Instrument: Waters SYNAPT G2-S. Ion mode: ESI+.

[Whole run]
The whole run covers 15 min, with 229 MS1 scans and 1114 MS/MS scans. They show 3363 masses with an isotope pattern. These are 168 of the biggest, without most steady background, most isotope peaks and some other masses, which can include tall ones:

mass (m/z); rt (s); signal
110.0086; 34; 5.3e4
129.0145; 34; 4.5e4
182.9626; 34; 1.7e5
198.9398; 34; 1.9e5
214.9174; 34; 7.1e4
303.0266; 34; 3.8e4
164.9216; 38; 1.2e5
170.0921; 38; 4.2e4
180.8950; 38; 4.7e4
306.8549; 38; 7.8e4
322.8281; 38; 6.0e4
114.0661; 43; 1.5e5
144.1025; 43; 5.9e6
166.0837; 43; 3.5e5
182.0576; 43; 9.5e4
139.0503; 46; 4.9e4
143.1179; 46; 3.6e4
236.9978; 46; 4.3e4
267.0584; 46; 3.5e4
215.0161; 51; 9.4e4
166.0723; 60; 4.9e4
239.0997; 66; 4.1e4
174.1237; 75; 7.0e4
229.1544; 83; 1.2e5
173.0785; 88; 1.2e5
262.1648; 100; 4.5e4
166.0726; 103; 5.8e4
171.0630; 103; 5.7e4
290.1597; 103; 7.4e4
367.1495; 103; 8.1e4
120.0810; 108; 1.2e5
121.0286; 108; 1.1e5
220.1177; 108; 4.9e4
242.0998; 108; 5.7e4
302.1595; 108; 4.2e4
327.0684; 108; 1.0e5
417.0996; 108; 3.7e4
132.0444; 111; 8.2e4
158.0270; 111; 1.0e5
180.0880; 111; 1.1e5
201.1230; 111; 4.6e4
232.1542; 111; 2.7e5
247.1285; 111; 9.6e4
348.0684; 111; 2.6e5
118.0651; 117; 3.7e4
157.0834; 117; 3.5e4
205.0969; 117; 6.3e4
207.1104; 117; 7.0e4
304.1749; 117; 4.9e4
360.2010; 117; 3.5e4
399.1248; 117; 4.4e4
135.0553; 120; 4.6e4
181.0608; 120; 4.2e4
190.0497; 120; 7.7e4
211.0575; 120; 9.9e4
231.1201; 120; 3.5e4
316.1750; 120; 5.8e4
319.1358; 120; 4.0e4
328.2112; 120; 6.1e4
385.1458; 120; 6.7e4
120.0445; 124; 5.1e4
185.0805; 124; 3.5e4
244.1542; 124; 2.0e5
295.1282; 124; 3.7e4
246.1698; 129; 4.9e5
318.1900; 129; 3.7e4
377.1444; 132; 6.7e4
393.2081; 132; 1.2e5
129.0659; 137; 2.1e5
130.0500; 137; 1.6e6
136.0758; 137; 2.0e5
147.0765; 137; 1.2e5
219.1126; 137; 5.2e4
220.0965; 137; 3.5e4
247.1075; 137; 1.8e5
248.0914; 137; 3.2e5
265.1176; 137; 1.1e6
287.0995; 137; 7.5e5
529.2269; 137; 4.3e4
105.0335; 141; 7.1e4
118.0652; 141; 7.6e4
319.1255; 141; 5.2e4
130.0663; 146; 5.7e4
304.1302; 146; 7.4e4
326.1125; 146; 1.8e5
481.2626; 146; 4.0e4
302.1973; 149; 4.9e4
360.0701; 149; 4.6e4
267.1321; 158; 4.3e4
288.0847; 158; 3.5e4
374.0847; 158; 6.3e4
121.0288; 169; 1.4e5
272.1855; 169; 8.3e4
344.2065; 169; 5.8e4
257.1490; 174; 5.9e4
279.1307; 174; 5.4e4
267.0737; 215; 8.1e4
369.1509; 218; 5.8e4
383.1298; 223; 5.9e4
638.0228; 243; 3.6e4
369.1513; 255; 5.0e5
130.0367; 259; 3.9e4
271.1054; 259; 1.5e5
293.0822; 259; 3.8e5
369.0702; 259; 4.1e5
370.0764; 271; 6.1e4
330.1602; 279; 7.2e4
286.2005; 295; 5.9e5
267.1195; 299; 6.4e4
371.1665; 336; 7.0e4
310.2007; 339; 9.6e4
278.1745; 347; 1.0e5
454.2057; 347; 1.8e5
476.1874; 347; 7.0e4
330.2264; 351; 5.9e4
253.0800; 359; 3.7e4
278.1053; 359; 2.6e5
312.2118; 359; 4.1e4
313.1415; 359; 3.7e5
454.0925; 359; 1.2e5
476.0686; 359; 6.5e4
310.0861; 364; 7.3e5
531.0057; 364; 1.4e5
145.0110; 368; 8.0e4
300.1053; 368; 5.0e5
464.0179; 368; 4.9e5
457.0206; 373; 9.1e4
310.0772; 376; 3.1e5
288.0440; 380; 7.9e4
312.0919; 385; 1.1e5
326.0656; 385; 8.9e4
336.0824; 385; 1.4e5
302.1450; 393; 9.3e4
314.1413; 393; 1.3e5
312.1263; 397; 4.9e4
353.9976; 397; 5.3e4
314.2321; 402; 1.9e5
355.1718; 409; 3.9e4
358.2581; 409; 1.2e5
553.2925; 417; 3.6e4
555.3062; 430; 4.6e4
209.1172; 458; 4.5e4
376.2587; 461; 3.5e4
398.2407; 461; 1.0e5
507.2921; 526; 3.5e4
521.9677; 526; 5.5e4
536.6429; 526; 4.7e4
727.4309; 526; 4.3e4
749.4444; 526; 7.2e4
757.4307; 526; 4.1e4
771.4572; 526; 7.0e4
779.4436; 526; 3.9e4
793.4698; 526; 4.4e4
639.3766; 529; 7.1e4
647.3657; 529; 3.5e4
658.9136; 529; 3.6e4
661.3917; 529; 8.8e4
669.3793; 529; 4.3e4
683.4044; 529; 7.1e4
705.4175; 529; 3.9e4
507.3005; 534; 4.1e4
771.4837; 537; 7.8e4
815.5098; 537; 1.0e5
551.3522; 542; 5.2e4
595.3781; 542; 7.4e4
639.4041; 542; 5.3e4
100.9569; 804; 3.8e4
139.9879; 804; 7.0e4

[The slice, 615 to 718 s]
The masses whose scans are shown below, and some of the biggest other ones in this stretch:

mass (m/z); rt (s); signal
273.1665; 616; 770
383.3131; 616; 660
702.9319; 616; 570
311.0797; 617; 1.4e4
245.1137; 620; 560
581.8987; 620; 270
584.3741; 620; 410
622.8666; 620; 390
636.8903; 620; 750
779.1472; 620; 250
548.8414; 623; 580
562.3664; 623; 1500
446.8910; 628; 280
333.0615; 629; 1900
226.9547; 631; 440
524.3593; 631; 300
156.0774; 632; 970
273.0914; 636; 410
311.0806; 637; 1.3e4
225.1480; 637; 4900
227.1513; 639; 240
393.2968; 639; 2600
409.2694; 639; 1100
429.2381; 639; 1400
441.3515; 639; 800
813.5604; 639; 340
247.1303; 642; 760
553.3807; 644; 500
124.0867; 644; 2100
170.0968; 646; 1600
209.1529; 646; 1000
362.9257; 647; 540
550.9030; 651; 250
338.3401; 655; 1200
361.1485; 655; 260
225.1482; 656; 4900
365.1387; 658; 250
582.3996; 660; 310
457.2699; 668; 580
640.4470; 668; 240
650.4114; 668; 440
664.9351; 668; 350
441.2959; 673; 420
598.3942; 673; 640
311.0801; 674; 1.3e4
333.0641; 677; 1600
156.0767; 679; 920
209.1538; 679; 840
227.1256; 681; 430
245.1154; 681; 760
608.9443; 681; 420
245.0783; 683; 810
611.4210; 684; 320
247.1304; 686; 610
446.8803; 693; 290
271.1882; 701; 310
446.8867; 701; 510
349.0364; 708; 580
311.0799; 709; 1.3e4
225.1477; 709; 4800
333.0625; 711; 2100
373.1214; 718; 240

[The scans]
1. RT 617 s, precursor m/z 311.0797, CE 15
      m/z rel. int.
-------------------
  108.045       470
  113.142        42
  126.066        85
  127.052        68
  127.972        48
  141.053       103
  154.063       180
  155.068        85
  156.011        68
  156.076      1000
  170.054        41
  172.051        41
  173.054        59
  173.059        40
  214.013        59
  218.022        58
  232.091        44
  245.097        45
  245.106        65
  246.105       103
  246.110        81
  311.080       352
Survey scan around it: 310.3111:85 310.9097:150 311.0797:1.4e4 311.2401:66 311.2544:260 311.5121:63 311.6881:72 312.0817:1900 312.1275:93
[M+H]+ of C12H14N4O4S; best candidate, uncertain: Sulfadimethoxine, COc1cc(NS(=O)(=O)c2ccc(N)cc2)nc(OC)n1. Class: Benzene and substituted derivatives. A better scan would help confirm this.
Structure candidates for C12H14N4O4S [M+H]+, most likely first:
  Sulfadimethoxine, COc1cc(NS(=O)(=O)c2ccc(N)cc2)nc(OC)n1, p=0.70
  Sulfadoxine, COc1ncnc(NS(=O)(=O)c2ccc(N)cc2)c1OC, p=0.13
  sulphamoprine, COc1cc(OC)nc(NS(=O)(=O)c2ccc(N)cc2)n1, p=0.07
  something else, p=0.10
Peak formulas, by exact mass:
  108.045 = C6H6NO+
  126.066 = C5H8N3O+ loss of C7H7NO3S
  127.052 = C5H7N2O2+ loss of C7H8N2O2S
  156.011 = C6H6NO2S+ loss of C6H9N3O2
  156.076 = C6H10N3O2+ loss of C6H5NO2S
  172.051 = C9H6N3O+ loss of C3H9NO3S
  218.022 = C6H8N3O4S+ loss of C6H7N
  311.080 = precursor

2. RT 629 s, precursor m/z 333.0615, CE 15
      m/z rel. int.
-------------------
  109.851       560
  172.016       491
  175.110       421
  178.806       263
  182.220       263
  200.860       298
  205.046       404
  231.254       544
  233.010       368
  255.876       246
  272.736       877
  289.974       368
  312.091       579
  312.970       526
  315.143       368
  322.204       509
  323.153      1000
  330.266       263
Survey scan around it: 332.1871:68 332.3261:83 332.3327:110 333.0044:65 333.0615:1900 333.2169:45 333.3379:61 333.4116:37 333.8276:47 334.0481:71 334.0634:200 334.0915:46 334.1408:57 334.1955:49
Ion formula C12H14N4NaO4S+; adduct and structure open. This ion alone may not settle the call. Much of the strong signal is not assigned to this ion.

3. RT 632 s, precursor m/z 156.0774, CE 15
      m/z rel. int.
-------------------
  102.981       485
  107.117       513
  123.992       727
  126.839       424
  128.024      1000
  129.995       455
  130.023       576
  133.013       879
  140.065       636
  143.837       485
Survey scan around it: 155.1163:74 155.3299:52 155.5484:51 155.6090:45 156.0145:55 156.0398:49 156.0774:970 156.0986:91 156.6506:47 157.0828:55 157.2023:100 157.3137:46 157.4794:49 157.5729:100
Best ion formula, uncertain: C6H10N3O2+. A better scan would help confirm this. Much of the strong signal is not assigned to this ion.

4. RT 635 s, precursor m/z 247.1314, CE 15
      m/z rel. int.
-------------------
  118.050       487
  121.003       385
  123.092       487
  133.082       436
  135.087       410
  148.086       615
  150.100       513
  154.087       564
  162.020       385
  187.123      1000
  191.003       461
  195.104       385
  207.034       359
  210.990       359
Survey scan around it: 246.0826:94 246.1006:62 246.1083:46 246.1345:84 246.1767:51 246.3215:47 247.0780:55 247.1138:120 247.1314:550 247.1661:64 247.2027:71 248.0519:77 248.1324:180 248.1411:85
Best ion formula, uncertain: C13H20NaO3+. This ion alone may not settle the call. Much of the strong signal is not assigned to this ion. The spectrum may be mixed.

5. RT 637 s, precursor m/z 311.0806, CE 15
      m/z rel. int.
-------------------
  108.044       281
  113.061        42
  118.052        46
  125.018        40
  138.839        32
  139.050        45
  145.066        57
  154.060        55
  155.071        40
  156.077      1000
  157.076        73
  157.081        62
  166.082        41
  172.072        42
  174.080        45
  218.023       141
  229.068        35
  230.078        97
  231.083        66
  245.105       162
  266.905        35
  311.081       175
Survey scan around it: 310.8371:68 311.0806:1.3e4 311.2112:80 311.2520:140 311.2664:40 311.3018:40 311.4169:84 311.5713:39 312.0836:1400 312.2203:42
[M+H]+ of C12H14N4O4S, probably Sulfadimethoxine, COc1cc(NS(=O)(=O)c2ccc(N)cc2)nc(OC)n1.
Structure candidates for C12H14N4O4S [M+H]+, most likely first:
  Sulfadimethoxine, COc1cc(NS(=O)(=O)c2ccc(N)cc2)nc(OC)n1, p=0.76
  sulphamoprine, COc1cc(OC)nc(NS(=O)(=O)c2ccc(N)cc2)n1, p=0.17
  something else, p=0.07
Peak formulas, by exact mass:
  108.044 = C6H6NO+
  113.061 = C6H9O2+ loss of C6H6N4O2S
  139.050 = C6H7N2O2+ (piece *c1cc(OC)nc(OC)n1)
  145.066 = C10H9O+ loss of C2H6N4O3S
  156.077 = C6H10N3O2+ (piece *Nc1cc(OC)nc(OC)n1)
  157.076 = C10H9N2+ loss of C2H6N2O4S
  172.072 = C6H10N3O3+ loss of C6H5NOS
  218.023 = C6H8N3O4S+ (piece *S(=O)(=O)Nc1cc(OC)nc(OC)n1)
  245.105 = C12H13N4O2+ loss of H2O2S
  311.081 = precursor

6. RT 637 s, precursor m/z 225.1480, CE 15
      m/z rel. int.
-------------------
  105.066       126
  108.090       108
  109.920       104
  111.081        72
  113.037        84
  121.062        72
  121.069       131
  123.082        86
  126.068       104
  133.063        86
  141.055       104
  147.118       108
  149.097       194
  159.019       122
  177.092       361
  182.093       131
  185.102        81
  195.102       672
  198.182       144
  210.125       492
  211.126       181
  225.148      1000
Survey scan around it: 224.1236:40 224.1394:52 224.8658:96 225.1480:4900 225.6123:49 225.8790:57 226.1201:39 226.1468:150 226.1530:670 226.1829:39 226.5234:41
Best ion formula, uncertain: C13H21O3+.
Peak formulas, by exact mass:
  111.081 = C7H11O+ loss of C6H10O2
  123.082 = C8H11O+ loss of C5H10O2
  141.055 = C7H9O3+ loss of C6H12
  147.118 = C11H15+ loss of C2H6O3
  149.097 = C10H13O+ loss of C3H8O2
  177.092 = C11H13O2+
  195.102 = C11H15O3+ loss of C2H6
  225.148 = precursor

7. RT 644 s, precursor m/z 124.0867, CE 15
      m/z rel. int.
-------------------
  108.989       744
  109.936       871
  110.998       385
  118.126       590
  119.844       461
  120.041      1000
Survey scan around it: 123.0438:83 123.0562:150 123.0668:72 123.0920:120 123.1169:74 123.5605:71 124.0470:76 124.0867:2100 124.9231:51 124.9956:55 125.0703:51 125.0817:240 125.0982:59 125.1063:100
Best ion formula, uncertain: C6H10N3+. A better scan would help confirm this. Much of the strong signal is not assigned to this ion.

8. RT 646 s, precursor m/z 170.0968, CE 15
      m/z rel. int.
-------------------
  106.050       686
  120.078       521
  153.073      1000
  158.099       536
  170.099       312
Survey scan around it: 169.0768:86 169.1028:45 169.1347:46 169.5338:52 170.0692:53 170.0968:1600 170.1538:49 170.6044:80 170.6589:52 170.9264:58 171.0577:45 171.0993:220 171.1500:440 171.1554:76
Best ion formula, uncertain: C12H12N+. A better scan would help confirm this.

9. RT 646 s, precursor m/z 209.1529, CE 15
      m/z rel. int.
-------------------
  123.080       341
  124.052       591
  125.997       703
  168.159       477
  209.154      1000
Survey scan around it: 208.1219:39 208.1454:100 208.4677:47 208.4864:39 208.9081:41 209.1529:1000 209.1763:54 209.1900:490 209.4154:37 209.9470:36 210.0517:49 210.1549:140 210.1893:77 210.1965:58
Best ion formula, uncertain: C13H21O2+. The spectrum may be mixed.

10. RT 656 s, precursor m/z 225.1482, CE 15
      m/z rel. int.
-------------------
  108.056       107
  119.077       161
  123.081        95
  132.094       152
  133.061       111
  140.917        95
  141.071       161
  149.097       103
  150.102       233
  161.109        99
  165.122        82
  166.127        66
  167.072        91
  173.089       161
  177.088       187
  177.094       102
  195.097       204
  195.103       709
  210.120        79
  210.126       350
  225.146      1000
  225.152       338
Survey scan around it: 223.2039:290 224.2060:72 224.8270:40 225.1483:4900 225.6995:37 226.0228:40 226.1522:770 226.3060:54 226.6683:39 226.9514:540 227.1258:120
Best ion formula, uncertain: C13H21O3+. A better scan would help confirm this.

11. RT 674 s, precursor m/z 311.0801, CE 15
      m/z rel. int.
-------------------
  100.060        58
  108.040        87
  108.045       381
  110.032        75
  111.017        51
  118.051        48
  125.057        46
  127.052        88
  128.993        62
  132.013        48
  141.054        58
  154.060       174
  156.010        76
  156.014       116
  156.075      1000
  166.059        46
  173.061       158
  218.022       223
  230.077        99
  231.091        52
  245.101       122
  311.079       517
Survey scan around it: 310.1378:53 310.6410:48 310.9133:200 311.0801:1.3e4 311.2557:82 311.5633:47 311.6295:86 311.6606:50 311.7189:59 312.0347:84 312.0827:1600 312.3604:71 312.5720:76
Ion formula C12H15N4O4S+; adduct and structure open.

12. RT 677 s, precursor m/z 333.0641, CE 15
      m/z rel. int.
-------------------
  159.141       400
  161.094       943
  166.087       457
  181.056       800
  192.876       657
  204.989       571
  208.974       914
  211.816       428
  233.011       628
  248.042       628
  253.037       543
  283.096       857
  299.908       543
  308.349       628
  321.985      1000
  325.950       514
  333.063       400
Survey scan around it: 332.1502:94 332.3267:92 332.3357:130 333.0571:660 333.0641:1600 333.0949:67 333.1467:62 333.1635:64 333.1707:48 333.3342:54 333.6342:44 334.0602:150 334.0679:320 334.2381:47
Ion formula C12H14N4NaO4S+; adduct and structure open. Class: Benzene and substituted derivatives. This ion alone may not settle the call.
Peak formulas, by exact mass:
  161.094 = C9H14NaO+ loss of C3N4O3S
  166.087 = C9H12NO2+ loss of C3H2N3NaO2S
  208.974 = C4H2N4NaO3S+ loss of C8H12O
  233.011 = C7H6N4NaO2S+ loss of C5H8O2
  253.037 = C7H10N4NaO3S+ loss of C5H4O
  333.063 = precursor

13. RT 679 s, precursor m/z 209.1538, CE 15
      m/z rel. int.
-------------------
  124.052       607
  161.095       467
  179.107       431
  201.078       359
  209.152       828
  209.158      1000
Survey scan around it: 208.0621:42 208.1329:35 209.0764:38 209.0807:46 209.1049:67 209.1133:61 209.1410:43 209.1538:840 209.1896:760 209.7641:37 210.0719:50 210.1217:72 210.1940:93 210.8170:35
Best ion formula, uncertain: C13H21O2+. The spectrum may be mixed.
Peak formulas, by exact mass:
  161.095 = C11H13O+
  179.107 = C11H15O2+ loss of C2H6
  209.152 = precursor

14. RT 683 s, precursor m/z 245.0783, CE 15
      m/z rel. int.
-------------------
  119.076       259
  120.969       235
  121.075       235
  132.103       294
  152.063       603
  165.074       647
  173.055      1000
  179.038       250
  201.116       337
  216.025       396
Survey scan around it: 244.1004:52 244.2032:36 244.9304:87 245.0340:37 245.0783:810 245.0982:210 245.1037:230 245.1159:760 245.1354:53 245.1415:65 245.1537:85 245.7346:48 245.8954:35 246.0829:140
Not annotated. The spectrum may be mixed.

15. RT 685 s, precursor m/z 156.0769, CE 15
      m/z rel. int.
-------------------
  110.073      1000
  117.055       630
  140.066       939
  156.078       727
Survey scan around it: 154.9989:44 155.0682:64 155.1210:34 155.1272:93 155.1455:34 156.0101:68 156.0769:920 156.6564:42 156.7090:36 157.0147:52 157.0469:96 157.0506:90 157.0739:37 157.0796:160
Ion formula C6H10N3O2+; adduct and structure open. Possibly formed in the source.

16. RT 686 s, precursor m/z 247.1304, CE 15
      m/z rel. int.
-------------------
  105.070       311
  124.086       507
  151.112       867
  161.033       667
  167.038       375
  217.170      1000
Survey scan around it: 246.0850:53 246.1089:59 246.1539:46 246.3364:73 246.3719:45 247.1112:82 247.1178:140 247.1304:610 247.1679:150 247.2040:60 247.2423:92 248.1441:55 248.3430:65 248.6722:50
Ion formula C13H20NaO3+; adduct and structure open. This ion alone may not settle the call. Much of the strong signal is not assigned to this ion. The spectrum may be mixed.

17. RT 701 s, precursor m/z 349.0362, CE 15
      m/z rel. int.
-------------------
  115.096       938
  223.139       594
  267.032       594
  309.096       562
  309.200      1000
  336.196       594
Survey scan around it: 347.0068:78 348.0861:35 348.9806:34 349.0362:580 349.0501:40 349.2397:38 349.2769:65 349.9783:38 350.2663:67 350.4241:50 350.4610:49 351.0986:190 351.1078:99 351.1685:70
Ion formula C12H14KN4O4S+; adduct and structure open. This ion alone may not settle the call. Much of the strong signal is not assigned to this ion.

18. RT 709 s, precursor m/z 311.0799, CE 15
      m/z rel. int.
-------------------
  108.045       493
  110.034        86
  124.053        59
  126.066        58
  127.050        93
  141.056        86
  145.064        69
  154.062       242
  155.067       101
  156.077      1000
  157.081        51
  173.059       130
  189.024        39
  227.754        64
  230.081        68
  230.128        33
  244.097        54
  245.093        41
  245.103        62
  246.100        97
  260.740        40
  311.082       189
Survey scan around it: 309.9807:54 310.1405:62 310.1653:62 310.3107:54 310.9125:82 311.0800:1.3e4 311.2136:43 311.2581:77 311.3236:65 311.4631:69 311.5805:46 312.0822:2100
[M+H]+ of C12H14N4O4S, probably Sulfadimethoxine, COc1cc(NS(=O)(=O)c2ccc(N)cc2)nc(OC)n1.
Structure candidates for C12H14N4O4S [M+H]+, most likely first:
  Sulfadimethoxine, COc1cc(NS(=O)(=O)c2ccc(N)cc2)nc(OC)n1, p=0.77
  sulphamoprine, COc1cc(OC)nc(NS(=O)(=O)c2ccc(N)cc2)n1, p=0.14
  Sulfadoxine, COc1ncnc(NS(=O)(=O)c2ccc(N)cc2)c1OC, p=0.05
  something else, p=0.04
Peak formulas, by exact mass:
  108.045 = C6H6NO+
  110.034 = C4H4N3O+
  126.066 = C5H8N3O+ loss of C7H7NO3S
  127.050 = C5H7N2O2+ loss of C7H8N2O2S
  141.056 = C7H9O3+ loss of C5H6N4OS
  145.064 = C10H9O+ loss of C2H6N4O3S
  154.062 = C6H8N3O2+ (piece *Nc1cc(OC)nc(OC)n1)
  156.077 = C6H10N3O2+ (piece *Nc1cc(OC)nc(OC)n1)
  245.103 = C12H13N4O2+ loss of H2O2S
  311.082 = precursor

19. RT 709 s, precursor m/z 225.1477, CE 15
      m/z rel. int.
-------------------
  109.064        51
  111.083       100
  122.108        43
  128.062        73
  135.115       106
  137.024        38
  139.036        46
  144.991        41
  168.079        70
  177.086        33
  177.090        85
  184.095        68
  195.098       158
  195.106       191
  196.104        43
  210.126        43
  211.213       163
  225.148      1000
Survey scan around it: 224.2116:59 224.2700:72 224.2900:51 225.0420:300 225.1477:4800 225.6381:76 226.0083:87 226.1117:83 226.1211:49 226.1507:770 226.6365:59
Best ion formula, uncertain: C13H21O3+. A better scan would help confirm this.

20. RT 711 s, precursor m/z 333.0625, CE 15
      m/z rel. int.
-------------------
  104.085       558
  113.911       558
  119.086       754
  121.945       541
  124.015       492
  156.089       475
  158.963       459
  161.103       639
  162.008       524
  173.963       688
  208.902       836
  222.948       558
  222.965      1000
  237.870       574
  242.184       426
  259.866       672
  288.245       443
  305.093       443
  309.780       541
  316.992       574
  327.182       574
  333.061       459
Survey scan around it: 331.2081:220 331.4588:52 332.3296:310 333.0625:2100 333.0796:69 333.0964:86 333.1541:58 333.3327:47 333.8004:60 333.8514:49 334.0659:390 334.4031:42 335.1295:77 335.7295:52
Ion formula C12H14N4NaO4S+; adduct and structure open. This ion alone may not settle the call. Much of the strong signal is not assigned to this ion.

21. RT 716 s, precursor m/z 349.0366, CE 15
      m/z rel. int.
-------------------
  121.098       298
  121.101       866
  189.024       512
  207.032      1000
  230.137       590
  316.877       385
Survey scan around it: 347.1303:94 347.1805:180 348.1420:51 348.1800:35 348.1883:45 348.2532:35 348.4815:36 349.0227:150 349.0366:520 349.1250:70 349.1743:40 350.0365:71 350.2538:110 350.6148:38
[M+K]+ of C12H14N4O4S, probably Sulfadimethoxine, COc1cc(NS(=O)(=O)c2ccc(N)cc2)nc(OC)n1. Class: Benzene and substituted derivatives. This ion alone may not settle the call.
Peak formulas, by exact mass:
  121.101 = C9H13+
  189.024 = C8H5N4S+ loss of C4H9KO4

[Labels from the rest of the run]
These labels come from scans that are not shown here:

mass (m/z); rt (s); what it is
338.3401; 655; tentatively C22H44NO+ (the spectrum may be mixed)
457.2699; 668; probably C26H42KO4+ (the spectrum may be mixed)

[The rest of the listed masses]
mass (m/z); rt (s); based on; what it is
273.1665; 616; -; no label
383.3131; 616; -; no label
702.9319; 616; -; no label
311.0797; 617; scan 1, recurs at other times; tentatively Sulfadimethoxine, C12H14N4O4S [M+H]+, often an added standard (perhaps background, or a peak's tail)
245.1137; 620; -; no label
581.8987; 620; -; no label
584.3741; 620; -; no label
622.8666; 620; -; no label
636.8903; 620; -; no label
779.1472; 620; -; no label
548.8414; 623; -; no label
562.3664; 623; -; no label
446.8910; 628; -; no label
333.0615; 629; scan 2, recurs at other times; probably C12H14N4NaO4S+ (the spectrum may be mixed) (perhaps background, or a peak's tail)
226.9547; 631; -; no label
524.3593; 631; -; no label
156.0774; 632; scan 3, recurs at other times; tentatively C6H10N3O2+ (the spectrum may be mixed) (perhaps background, or a peak's tail)
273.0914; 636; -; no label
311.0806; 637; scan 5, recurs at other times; likely Sulfadimethoxine, C12H14N4O4S [M+H]+, often an added standard (perhaps background, or a peak's tail)
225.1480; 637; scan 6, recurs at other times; tentatively C13H21O3+ (perhaps background, or a peak's tail)
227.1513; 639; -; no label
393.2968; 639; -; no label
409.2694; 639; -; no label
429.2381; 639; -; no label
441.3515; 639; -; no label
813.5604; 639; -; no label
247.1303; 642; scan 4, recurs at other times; tentatively C13H20NaO3+ (the spectrum may be mixed) (perhaps background, or a peak's tail)
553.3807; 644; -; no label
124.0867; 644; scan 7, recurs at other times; tentatively C6H10N3+ (the spectrum may be mixed) (perhaps background, or a peak's tail)
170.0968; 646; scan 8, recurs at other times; tentatively C12H12N+ (perhaps background, or a peak's tail)
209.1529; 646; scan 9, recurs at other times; tentatively C13H21O2+ (the spectrum may be mixed) (perhaps background, or a peak's tail)
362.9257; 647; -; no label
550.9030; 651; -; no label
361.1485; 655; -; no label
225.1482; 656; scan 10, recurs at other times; tentatively C13H21O3+ (perhaps background, or a peak's tail)
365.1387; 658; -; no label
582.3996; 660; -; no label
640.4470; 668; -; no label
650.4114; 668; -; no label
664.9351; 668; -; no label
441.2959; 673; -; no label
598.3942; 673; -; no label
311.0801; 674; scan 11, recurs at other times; probably C12H15N4O4S+ (perhaps background, or a peak's tail)
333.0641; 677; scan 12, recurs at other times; probably C12H14N4NaO4S+ (perhaps background, or a peak's tail)
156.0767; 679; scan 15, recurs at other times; probably C6H10N3O2+ (perhaps background, or a peak's tail)
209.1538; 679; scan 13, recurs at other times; tentatively C13H21O2+ (the spectrum may be mixed) (perhaps background, or a peak's tail)
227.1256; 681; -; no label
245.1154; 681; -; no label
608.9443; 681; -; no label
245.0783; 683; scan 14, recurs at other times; no label (perhaps background, or a peak's tail)
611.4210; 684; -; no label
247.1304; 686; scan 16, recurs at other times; probably C13H20NaO3+ (the spectrum may be mixed) (perhaps background, or a peak's tail)
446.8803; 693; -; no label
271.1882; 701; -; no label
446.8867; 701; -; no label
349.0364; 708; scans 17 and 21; likely Sulfadimethoxine, C12H14N4O4S [M+K]+, often an added standard
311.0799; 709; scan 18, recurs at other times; likely Sulfadimethoxine, C12H14N4O4S [M+H]+, often an added standard (perhaps background, or a peak's tail)
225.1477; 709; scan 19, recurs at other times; tentatively C13H21O3+ (perhaps background, or a peak's tail)
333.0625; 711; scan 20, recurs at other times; probably C12H14N4NaO4S+ (the spectrum may be mixed) (perhaps background, or a peak's tail)
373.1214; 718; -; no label